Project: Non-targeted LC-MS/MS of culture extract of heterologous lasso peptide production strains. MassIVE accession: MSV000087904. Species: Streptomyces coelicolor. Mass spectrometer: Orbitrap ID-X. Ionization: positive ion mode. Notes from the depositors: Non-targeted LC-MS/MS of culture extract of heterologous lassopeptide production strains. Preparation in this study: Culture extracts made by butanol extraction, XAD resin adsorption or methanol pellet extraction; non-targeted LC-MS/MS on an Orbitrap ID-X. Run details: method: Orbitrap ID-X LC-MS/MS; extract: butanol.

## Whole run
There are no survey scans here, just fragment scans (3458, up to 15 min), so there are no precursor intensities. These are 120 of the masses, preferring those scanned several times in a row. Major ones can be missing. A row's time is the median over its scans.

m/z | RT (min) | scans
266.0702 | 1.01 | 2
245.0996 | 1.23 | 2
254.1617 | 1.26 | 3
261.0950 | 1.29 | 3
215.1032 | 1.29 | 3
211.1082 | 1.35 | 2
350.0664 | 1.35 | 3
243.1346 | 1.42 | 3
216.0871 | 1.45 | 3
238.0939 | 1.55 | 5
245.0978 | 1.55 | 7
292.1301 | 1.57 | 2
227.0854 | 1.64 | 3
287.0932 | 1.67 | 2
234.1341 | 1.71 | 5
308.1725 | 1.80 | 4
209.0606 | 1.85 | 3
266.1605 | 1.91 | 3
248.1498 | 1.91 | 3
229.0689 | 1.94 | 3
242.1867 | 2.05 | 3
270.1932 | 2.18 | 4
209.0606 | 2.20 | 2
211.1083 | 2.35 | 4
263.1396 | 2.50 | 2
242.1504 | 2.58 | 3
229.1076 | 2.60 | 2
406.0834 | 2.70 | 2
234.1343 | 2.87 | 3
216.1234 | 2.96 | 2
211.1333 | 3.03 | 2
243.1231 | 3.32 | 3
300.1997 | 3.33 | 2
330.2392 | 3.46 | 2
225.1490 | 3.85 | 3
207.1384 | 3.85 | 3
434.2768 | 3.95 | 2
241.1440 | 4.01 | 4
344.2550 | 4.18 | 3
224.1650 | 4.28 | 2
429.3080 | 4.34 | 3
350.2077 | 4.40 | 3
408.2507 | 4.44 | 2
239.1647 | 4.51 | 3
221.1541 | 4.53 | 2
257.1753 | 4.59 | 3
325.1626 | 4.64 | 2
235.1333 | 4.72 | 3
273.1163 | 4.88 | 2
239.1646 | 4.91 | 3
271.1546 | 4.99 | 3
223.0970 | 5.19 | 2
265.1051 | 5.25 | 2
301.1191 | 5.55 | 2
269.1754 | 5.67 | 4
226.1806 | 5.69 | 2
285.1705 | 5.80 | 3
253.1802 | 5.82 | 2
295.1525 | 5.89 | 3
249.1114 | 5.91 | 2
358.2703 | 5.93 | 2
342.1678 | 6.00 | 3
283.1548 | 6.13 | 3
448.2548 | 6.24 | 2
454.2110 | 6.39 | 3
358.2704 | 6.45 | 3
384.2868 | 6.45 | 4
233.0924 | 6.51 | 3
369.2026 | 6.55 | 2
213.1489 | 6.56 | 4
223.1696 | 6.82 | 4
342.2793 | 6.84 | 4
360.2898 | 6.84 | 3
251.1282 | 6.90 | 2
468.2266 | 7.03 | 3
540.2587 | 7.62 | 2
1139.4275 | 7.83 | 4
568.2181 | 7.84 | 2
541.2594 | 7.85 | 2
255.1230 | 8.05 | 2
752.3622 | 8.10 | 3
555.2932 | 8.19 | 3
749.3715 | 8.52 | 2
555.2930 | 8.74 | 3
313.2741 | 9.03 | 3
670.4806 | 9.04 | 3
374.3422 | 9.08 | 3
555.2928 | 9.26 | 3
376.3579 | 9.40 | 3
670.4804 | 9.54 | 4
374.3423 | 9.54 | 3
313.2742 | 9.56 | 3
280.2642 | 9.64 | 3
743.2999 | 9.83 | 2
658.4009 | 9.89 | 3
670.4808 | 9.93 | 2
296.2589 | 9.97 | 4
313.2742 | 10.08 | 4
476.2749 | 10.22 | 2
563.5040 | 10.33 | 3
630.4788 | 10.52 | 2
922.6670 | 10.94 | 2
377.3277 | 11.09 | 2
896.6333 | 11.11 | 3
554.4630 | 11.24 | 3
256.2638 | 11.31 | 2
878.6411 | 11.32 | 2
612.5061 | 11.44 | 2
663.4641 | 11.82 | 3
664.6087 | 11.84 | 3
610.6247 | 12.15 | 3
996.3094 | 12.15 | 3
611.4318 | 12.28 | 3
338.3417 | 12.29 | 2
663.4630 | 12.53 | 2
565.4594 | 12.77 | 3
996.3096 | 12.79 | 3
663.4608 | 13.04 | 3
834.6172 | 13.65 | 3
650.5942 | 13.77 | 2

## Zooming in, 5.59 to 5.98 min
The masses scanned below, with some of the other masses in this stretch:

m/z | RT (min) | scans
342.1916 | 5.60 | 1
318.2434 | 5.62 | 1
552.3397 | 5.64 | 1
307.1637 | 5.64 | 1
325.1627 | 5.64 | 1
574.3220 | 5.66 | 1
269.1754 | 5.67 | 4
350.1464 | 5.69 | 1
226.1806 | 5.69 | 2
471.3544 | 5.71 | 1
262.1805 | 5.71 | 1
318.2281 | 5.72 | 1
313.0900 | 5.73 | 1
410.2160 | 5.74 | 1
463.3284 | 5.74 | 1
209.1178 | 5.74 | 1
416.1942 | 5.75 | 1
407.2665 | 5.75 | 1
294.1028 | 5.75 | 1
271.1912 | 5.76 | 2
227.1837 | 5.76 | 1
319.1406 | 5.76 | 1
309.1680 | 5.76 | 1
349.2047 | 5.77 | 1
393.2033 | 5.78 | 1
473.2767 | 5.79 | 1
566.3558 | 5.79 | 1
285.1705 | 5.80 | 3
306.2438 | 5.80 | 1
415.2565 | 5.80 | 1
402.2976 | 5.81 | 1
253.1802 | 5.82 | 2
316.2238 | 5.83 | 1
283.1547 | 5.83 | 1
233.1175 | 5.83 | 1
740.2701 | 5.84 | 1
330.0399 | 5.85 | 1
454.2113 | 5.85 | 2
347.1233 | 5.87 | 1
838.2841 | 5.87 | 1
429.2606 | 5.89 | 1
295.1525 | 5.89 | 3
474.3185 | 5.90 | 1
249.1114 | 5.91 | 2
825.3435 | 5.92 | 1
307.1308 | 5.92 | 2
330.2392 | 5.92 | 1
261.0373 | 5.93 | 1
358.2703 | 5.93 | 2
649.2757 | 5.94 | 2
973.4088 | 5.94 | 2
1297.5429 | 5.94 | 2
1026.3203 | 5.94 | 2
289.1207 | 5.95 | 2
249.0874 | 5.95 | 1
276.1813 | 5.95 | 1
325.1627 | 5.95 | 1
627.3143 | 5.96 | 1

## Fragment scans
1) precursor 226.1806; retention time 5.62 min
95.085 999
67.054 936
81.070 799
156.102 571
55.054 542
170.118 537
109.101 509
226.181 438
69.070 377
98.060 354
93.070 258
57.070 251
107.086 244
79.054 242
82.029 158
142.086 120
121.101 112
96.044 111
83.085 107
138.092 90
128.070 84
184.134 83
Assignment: Ion formula C13H24NO2+; adduct and structure open.
Fragment ions: 55.054: C4H7+ | 57.070: C4H9+ | 67.054: C5H7+ | 69.070: C5H9+ | 79.054: C6H7+ | 81.070: C6H9+ | 82.029: C4H4NO+ | 83.085: C6H11+ | 93.070: C7H9+ | 95.085: C7H11+ | 96.044: C5H6NO+ | 98.060: C5H8NO+ | 107.086: C8H11+ | 109.101: C8H13+ | 121.101: C9H13+ | 128.070: C6H10NO2+ | 138.092: C8H12NO+ | 142.086: C7H12NO2+ | 156.102: C8H14NO2+ | 170.118: C9H16NO2+ | 184.134: C10H18NO2+ | 226.181: C13H24NO2+ precursor

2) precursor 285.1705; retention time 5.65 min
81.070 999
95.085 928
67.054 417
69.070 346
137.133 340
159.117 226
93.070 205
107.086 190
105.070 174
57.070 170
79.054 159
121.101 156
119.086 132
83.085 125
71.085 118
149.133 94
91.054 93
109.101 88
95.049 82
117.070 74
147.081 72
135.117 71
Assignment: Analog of 1,5,9-trihydroxy-5,7,7-trimethyl-4,5a,6,8,8a,9-hexahydro-1H-azuleno[5,6-c]furan-3-one (CC1(C)CC2C(O)C3=C(CC(C)(O)C2C1)C(=O)OC3O); mass difference +2.0157, +H2. Formula C15H24O5, [M+H]+. The link is tentative.
Fragment ions: 57.070: C4H9+ | 67.054: C5H7+ | 69.070: C5H9+ | 71.085: C5H11+ | 79.054: C6H7+ | 81.070: C6H9+ | 83.085: C6H11+ | 91.054: C7H7+ | 93.070: C7H9+ | 95.049: C6H7O+ | 95.085: C7H11+ | 105.070: C8H9+ | 107.086: C8H11+ | 109.101: C8H13+ | 119.086: C9H11+ | 121.101: C9H13+ | 135.117: C10H15+ | 137.133: C10H17+ | 147.081: C10H11O+ | 149.133: C11H17+ | 159.117: C12H15+

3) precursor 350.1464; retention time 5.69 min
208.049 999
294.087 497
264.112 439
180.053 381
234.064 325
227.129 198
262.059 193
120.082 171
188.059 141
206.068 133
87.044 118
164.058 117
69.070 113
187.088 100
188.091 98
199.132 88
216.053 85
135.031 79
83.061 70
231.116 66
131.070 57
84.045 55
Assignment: Small ions: 87.044 C4H7O2+, 84.045 C4H6NO+, 83.061 C4H7N2+, 69.070 C5H9+.

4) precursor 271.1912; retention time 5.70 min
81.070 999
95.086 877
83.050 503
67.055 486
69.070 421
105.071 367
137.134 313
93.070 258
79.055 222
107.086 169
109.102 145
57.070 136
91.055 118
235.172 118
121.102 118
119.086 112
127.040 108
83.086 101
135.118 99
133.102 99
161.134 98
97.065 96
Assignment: Ion C15H27O4+, likely [M+H]+ of C15H26O4; structure open.
Fragment ions: 57.070: C4H9+ | 67.055: C5H7+ | 69.070: C5H9+ | 79.055: C6H7+ | 81.070: C6H9+ | 83.050: C5H7O+ | 83.086: C6H11+ | 91.055: C7H7+ | 93.070: C7H9+ | 95.086: C7H11+ | 97.065: C6H9O+ | 105.071: C8H9+ | 107.086: C8H11+ | 109.102: C8H13+ | 119.086: C9H11+ | 121.102: C9H13+ | 127.040: C6H7O3+

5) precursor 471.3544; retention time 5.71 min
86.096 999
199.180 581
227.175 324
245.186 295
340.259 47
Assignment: Ion C24H47N4O5+, likely [M+H]+ of C24H46N4O5; structure open.
Fragment ions: 86.096: C5H12N+ | 199.180: C11H23N2O+ | 227.175: C12H23N2O2+ | 245.186: C12H25N2O3+ | 340.259: C18H34N3O3+

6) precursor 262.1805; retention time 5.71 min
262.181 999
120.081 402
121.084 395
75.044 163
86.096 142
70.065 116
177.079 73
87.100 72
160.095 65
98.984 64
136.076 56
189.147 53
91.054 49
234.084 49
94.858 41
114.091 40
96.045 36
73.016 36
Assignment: Ion formula C16H24NO2+; adduct and structure open.
Fragment ions: 70.065: C4H8N+ | 75.044: C3H7O2+ | 86.096: C5H12N+ | 91.054: C7H7+ | 96.045: C5H6NO+ | 114.091: C6H12NO+ | 120.081: C8H10N+ | 136.076: C8H10NO+ | 177.079: C10H11NO2+• | 262.181: C16H24NO2+ precursor

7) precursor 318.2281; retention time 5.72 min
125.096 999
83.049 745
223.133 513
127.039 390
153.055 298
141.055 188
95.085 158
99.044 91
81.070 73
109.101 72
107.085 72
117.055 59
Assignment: Ion formula probably C16H32NO5+.
Fragment ions: 81.070: C6H9+ | 83.049: C5H7O+ | 95.085: C7H11+ | 99.044: C5H7O2+ | 107.085: C8H11+ | 109.101: C8H13+ | 117.055: C5H9O3+ | 125.096: C8H13O+ | 127.039: C6H7O3+ | 141.055: C7H9O3+ | 153.055: C8H9O3+ | 223.133: C13H19O3+

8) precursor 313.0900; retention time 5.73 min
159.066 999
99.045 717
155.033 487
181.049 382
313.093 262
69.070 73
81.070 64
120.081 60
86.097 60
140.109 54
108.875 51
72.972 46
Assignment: Small ions: 159.066 C8H7N4+, 120.081 C8H10N+, 99.045 C5H7O2+, 86.097 C5H12N+, 81.070 C6H9+, 69.070 C5H9+. Ranked ion formulas (unconfirmed): C10H13N6O6+ 0.30.

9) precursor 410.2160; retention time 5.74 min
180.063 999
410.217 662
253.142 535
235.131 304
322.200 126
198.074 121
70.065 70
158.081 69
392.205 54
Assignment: Ranked ion formulas (unconfirmed): C19H33NNaO7+ 0.78. Top candidate: [M+Na]+ of C19H33NO7. If C19H33NNaO7+: fragments: 392.205 C19H31NNaO6+, 322.200 C18H28NO4+, 253.142 C12H22NaO4+, 235.131 C12H20NaO3+, 198.074 C7H13NNaO4+, 180.063 C7H11NNaO3+, 158.081 C7H12NO3+, 70.065 C4H8N+.

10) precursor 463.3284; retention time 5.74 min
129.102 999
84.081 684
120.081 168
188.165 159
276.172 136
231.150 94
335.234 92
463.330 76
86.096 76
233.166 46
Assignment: Ion formula probably C25H43N4O4+.
Fragment ions: 84.081: C5H10N+ | 86.096: C5H12N+ | 120.081: C8H10N+ | 129.102: C6H13N2O+ | 188.165: C10H22NO2+ | 231.150: C14H19N2O+ | 233.166: C14H21N2O+ | 276.172: C17H24O3+• | 335.234: C19H31N2O3+ | 463.330: C25H43N4O4+ precursor

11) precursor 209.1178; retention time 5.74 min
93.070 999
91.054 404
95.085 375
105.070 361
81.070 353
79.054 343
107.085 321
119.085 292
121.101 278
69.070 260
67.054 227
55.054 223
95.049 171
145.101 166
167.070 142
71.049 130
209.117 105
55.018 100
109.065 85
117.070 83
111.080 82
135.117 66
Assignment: Ion formula C12H17O3+; adduct and structure open.
Fragment ions: 55.018: C3H3O+ | 55.054: C4H7+ | 67.054: C5H7+ | 69.070: C5H9+ | 71.049: C4H7O+ | 79.054: C6H7+ | 81.070: C6H9+ | 91.054: C7H7+ | 93.070: C7H9+ | 95.049: C6H7O+ | 95.085: C7H11+ | 105.070: C8H9+ | 107.085: C8H11+ | 109.065: C7H9O+ | 111.080: C7H11O+ | 117.070: C9H9+ | 119.085: C9H11+ | 121.101: C9H13+ | 135.117: C10H15+ | 145.101: C11H13+ | 167.070: C9H11O3+ | 209.117: C12H17O3+ precursor

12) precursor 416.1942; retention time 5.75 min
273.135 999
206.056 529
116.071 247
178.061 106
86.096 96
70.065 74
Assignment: Ion C20H26N5O5+, likely [M+H]+ of C20H25N5O5; structure open.
Fragment ions: 70.065: C4H8N+ | 86.096: C5H12N+ | 116.071: C5H10NO2+ | 178.061: C8H8N3O2+ | 206.056: C9H8N3O3+ | 273.135: C14H17N4O2+

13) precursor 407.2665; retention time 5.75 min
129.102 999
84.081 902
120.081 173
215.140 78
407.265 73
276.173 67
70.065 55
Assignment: Tentatively Lys-Phe-Leu, CC(C)CC(NC(=O)C(Cc1ccccc1)NC(=O)C(N)CCCCN)C(=O)O or a related isomer (C21H34N4O4, [M+H]+).
Fragment ions: 70.065: C4H8N+ | 84.081: C5H10N+ | 120.081: C8H10N+ | 129.102: C6H13N2O+ | 407.265: C21H35N4O4+ precursor

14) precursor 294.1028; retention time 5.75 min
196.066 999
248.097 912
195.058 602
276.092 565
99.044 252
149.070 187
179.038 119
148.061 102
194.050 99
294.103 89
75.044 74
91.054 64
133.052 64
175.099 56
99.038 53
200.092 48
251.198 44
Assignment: Ion C12H16N5O2S+, likely [M+H]+ of C12H15N5O2S; structure open.
Candidates for C12H15N5O2S [M+H]+, with the chance of each: CSc1nc(NCC=C(C)C(=O)O)c2ncn(C)c2n1 (in silico), p=15% | other, p=85%
Fragment ions: 75.044: C3H7O2+ | 91.054: C7H7+ | 99.044: C5H7O2+ | 148.061: C6H6N5+ | 149.070: C6H7N5+• | 179.038: C7H7N4S+ | 194.050: C7H8N5S+ | 195.058: C9H11N2OS+ | 196.066: C7H10N5S+ | 276.092: C12H14N5OS+ | 294.103: C12H16N5O2S+ precursor

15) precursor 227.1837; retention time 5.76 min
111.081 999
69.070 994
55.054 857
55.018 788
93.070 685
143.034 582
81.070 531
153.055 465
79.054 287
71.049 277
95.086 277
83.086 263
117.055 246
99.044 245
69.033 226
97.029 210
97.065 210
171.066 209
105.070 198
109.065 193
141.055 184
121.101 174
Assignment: Ion formula C13H24NO2+; adduct and structure open. What was isolated is the M+1 isotope of that ion.

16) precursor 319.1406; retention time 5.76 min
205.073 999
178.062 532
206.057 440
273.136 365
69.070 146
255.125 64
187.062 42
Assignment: Ion C15H19N4O4+, likely [M+H]+ of C15H18N4O4; structure open. Class: Carboxylic acids and derivatives.
Fragment ions: 69.070: C5H9+ | 178.062: C8H8N3O2+ | 187.062: C9H7N4O+ | 205.073: C9H9N4O2+ | 206.057: C9H8N3O3+ | 255.125: C14H15N4O+

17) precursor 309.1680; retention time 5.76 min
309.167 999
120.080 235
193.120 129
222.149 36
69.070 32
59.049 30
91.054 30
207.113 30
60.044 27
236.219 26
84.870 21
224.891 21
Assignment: Small ions: 120.080 C8H10N+, 91.054 C7H7+, 69.070 C5H9+, 60.044 C2H6NO+, 59.049 C3H7O+. Possible markers: 120.080 (phenylalanine immonium).

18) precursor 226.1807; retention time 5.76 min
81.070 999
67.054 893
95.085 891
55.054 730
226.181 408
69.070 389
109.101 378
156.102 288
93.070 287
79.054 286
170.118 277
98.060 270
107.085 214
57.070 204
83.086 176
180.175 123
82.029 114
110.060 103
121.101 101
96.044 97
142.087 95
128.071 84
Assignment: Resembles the [M+H]+ spectrum of menthone (CC1CCC(C(C)C)C(=O)C1, m/z 155.1430); the precursor differs by +C3H5NO. Ion C13H24NO2+, neutral C13H23NO2. Treat the relationship as a lead only.
Fragment ions: 55.054: C4H7+ | 57.070: C4H9+ | 67.054: C5H7+ | 69.070: C5H9+ | 79.054: C6H7+ | 81.070: C6H9+ | 93.070: C7H9+ | 95.085: C7H11+ | 107.085: C8H11+ | 109.101: C8H13+ | 226.181: C13H24NO2+ precursor

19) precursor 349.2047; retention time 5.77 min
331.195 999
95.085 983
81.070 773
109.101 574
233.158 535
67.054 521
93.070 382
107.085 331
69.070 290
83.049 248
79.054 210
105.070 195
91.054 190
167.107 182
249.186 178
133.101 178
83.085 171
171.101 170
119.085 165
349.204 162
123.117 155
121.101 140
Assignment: Small ions: 133.101 C10H13+, 123.117 C9H15+, 121.101 C9H13+, 119.085 C9H11+, 109.101 C8H13+, 107.085 C8H11+, 105.070 C8H9+, 95.085 C7H11+, 93.070 C7H9+, 91.054 C7H7+, 83.085 C6H11+, 83.049 C5H7O+, 81.070 C6H9+, 79.054 C6H7+, 69.070 C5H9+, 67.054 C5H7+. Possible markers: 91.054 (benzyl or tropylium). Ranked ion formulas (unconfirmed): C17H33O5S+ 0.46; C20H30ClN2O+ 0.18.

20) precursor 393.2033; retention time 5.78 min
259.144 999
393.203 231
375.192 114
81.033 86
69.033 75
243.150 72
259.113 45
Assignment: Ion C20H29N2O6+, likely [M+H]+ of C20H28N2O6; structure open.
Candidates for C20H28N2O6 [M+H]+, with the chance of each: Hunanamycin A, Cc1cc2c3c(c1C)C(C)(C)CCn3c(=O)c(=O)n2CC(O)C(O)C(O)CO, p=49% | Cc1cc2nc(OCC(O)C(O)C(O)CO)c(=O)n3c2c(c1C)C(C)(C)CC3, p=17% | other, p=34%
Fragment ions: 69.033: C4H5O+ | 81.033: C5H5O+ | 243.150: C15H19N2O+ | 259.144: C15H19N2O2+ | 375.192: C20H27N2O5+ | 393.203: C20H29N2O6+ precursor

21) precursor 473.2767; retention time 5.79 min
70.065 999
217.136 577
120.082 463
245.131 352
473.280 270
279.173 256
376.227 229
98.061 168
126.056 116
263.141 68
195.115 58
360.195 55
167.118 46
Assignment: Ion C25H37N4O5+, likely [M+H]+ of C25H36N4O5; structure open.
Candidates for C25H36N4O5 [M+H]+, with the chance of each: CC(C)CC(NC(=O)C(Cc1ccccc1)NC(=O)C1CCCN1C(=O)C1CCCN1)C(=O)O (in silico), p=16% | CCC(C)C(NC(=O)C(Cc1ccccc1)NC(=O)C1CCCN1C(=O)C1CCCN1)C(=O)O (in silico), p=7% | other, p=77%
Fragment ions: 70.065: C4H8N+ | 98.061: C5H8NO+ | 120.082: C8H10N+ | 126.056: C6H8NO2+ | 167.118: C9H15N2O+ | 279.173: C20H23O+ | 360.195: C24H26NO2+ | 376.227: C23H28N4O+• | 473.280: C25H37N4O5+ precursor

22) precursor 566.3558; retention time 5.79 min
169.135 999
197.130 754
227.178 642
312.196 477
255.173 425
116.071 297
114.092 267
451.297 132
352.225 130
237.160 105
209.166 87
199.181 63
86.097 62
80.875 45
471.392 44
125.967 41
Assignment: Small ions: 114.092 C6H12NO+, 86.097 C5H12N+.

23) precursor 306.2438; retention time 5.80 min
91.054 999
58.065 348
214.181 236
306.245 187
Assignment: Ion C19H32NO2+, likely [M]+ of C19H32NO2; structure open.
Candidates for C19H32NO2 [M]+, with the chance of each: C[N+](C)(CCCCCCCCCC(=O)O)Cc1ccccc1 (in silico), p=21% | other, p=79%
Fragment ions: 58.065: C3H8N+ | 91.054: C7H7+ | 214.181: C12H24NO2+ | 306.245: C19H32NO2+ precursor

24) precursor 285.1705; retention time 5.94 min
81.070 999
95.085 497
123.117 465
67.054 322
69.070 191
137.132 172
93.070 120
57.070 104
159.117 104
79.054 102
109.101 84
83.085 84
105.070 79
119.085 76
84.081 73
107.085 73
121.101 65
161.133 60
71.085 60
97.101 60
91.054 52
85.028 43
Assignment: Ion C15H25O5+, likely [M+H]+ of C15H24O5; structure open.
Fragment ions: 57.070: C4H9+ | 67.054: C5H7+ | 69.070: C5H9+ | 71.085: C5H11+ | 79.054: C6H7+ | 81.070: C6H9+ | 83.085: C6H11+ | 85.028: C4H5O2+ | 91.054: C7H7+ | 93.070: C7H9+ | 95.085: C7H11+ | 97.101: C7H13+ | 105.070: C8H9+ | 107.085: C8H11+ | 109.101: C8H13+ | 119.085: C9H11+ | 121.101: C9H13+ | 123.117: C9H15+ | 137.132: C10H17+ | 159.117: C12H15+ | 161.133: C12H17+

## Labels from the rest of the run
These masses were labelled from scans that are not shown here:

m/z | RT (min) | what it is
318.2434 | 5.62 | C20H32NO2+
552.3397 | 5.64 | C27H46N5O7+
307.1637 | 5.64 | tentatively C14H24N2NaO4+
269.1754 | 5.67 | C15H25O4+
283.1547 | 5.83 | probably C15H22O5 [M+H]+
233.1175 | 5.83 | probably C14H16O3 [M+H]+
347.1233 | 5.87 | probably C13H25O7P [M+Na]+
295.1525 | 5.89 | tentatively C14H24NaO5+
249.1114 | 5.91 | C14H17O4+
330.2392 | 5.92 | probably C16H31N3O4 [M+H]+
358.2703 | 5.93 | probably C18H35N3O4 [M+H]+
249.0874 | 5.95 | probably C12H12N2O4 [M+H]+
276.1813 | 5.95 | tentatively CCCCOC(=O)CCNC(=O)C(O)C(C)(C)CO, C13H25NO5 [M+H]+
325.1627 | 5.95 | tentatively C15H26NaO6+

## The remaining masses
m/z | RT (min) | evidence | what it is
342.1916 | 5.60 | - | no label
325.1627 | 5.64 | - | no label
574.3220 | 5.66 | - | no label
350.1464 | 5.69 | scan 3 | no label
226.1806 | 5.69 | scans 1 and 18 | probably C13H23NO2 [M+H]+
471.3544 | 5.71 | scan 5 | probably C24H46N4O5 [M+H]+
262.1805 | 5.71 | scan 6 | C16H24NO2+
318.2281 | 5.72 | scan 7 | tentatively C16H32NO5+
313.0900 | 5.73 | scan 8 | no label
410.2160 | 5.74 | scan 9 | no label
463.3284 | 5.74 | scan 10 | tentatively C25H43N4O4+
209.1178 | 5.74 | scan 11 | C12H17O3+
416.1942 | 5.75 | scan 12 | probably C20H25N5O5 [M+H]+
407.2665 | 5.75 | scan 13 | tentatively Lys-Phe-Leu or an isomer, C21H34N4O4 [M+H]+
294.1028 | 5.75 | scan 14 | probably C12H15N5O2S [M+H]+
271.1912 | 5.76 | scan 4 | probably C15H26O4 [M+H]+
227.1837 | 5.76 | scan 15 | perhaps an isotope peak of C13H24NO2+
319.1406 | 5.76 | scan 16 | probably C15H18N4O4 [M+H]+
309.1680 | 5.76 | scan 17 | no label
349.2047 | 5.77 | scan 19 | no label
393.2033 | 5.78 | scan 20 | probably C20H28N2O6 [M+H]+
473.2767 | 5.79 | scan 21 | probably C25H36N4O5 [M+H]+
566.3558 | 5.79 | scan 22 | no label
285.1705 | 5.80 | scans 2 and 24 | probably C15H24O5 [M+H]+
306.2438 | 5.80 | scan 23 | probably C19H32NO2 [M]+
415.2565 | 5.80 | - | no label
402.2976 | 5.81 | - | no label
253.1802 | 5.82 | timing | probably [M+H-H2O]+ of the molecule that gives 271.1912 (C15H26O4)
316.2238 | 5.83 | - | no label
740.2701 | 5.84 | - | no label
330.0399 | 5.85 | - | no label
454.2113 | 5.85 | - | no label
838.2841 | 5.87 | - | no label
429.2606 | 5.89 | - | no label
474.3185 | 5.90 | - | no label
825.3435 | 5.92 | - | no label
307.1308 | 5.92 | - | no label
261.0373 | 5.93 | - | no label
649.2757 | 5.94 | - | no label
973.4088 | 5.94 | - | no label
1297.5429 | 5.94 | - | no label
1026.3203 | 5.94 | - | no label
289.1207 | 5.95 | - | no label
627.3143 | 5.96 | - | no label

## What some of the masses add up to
- At 5.76 min, 2 masses probably come from one molecule, C15H26O4: 271.1912 [M+H]+ and 253.1802 [M+H-H2O]+.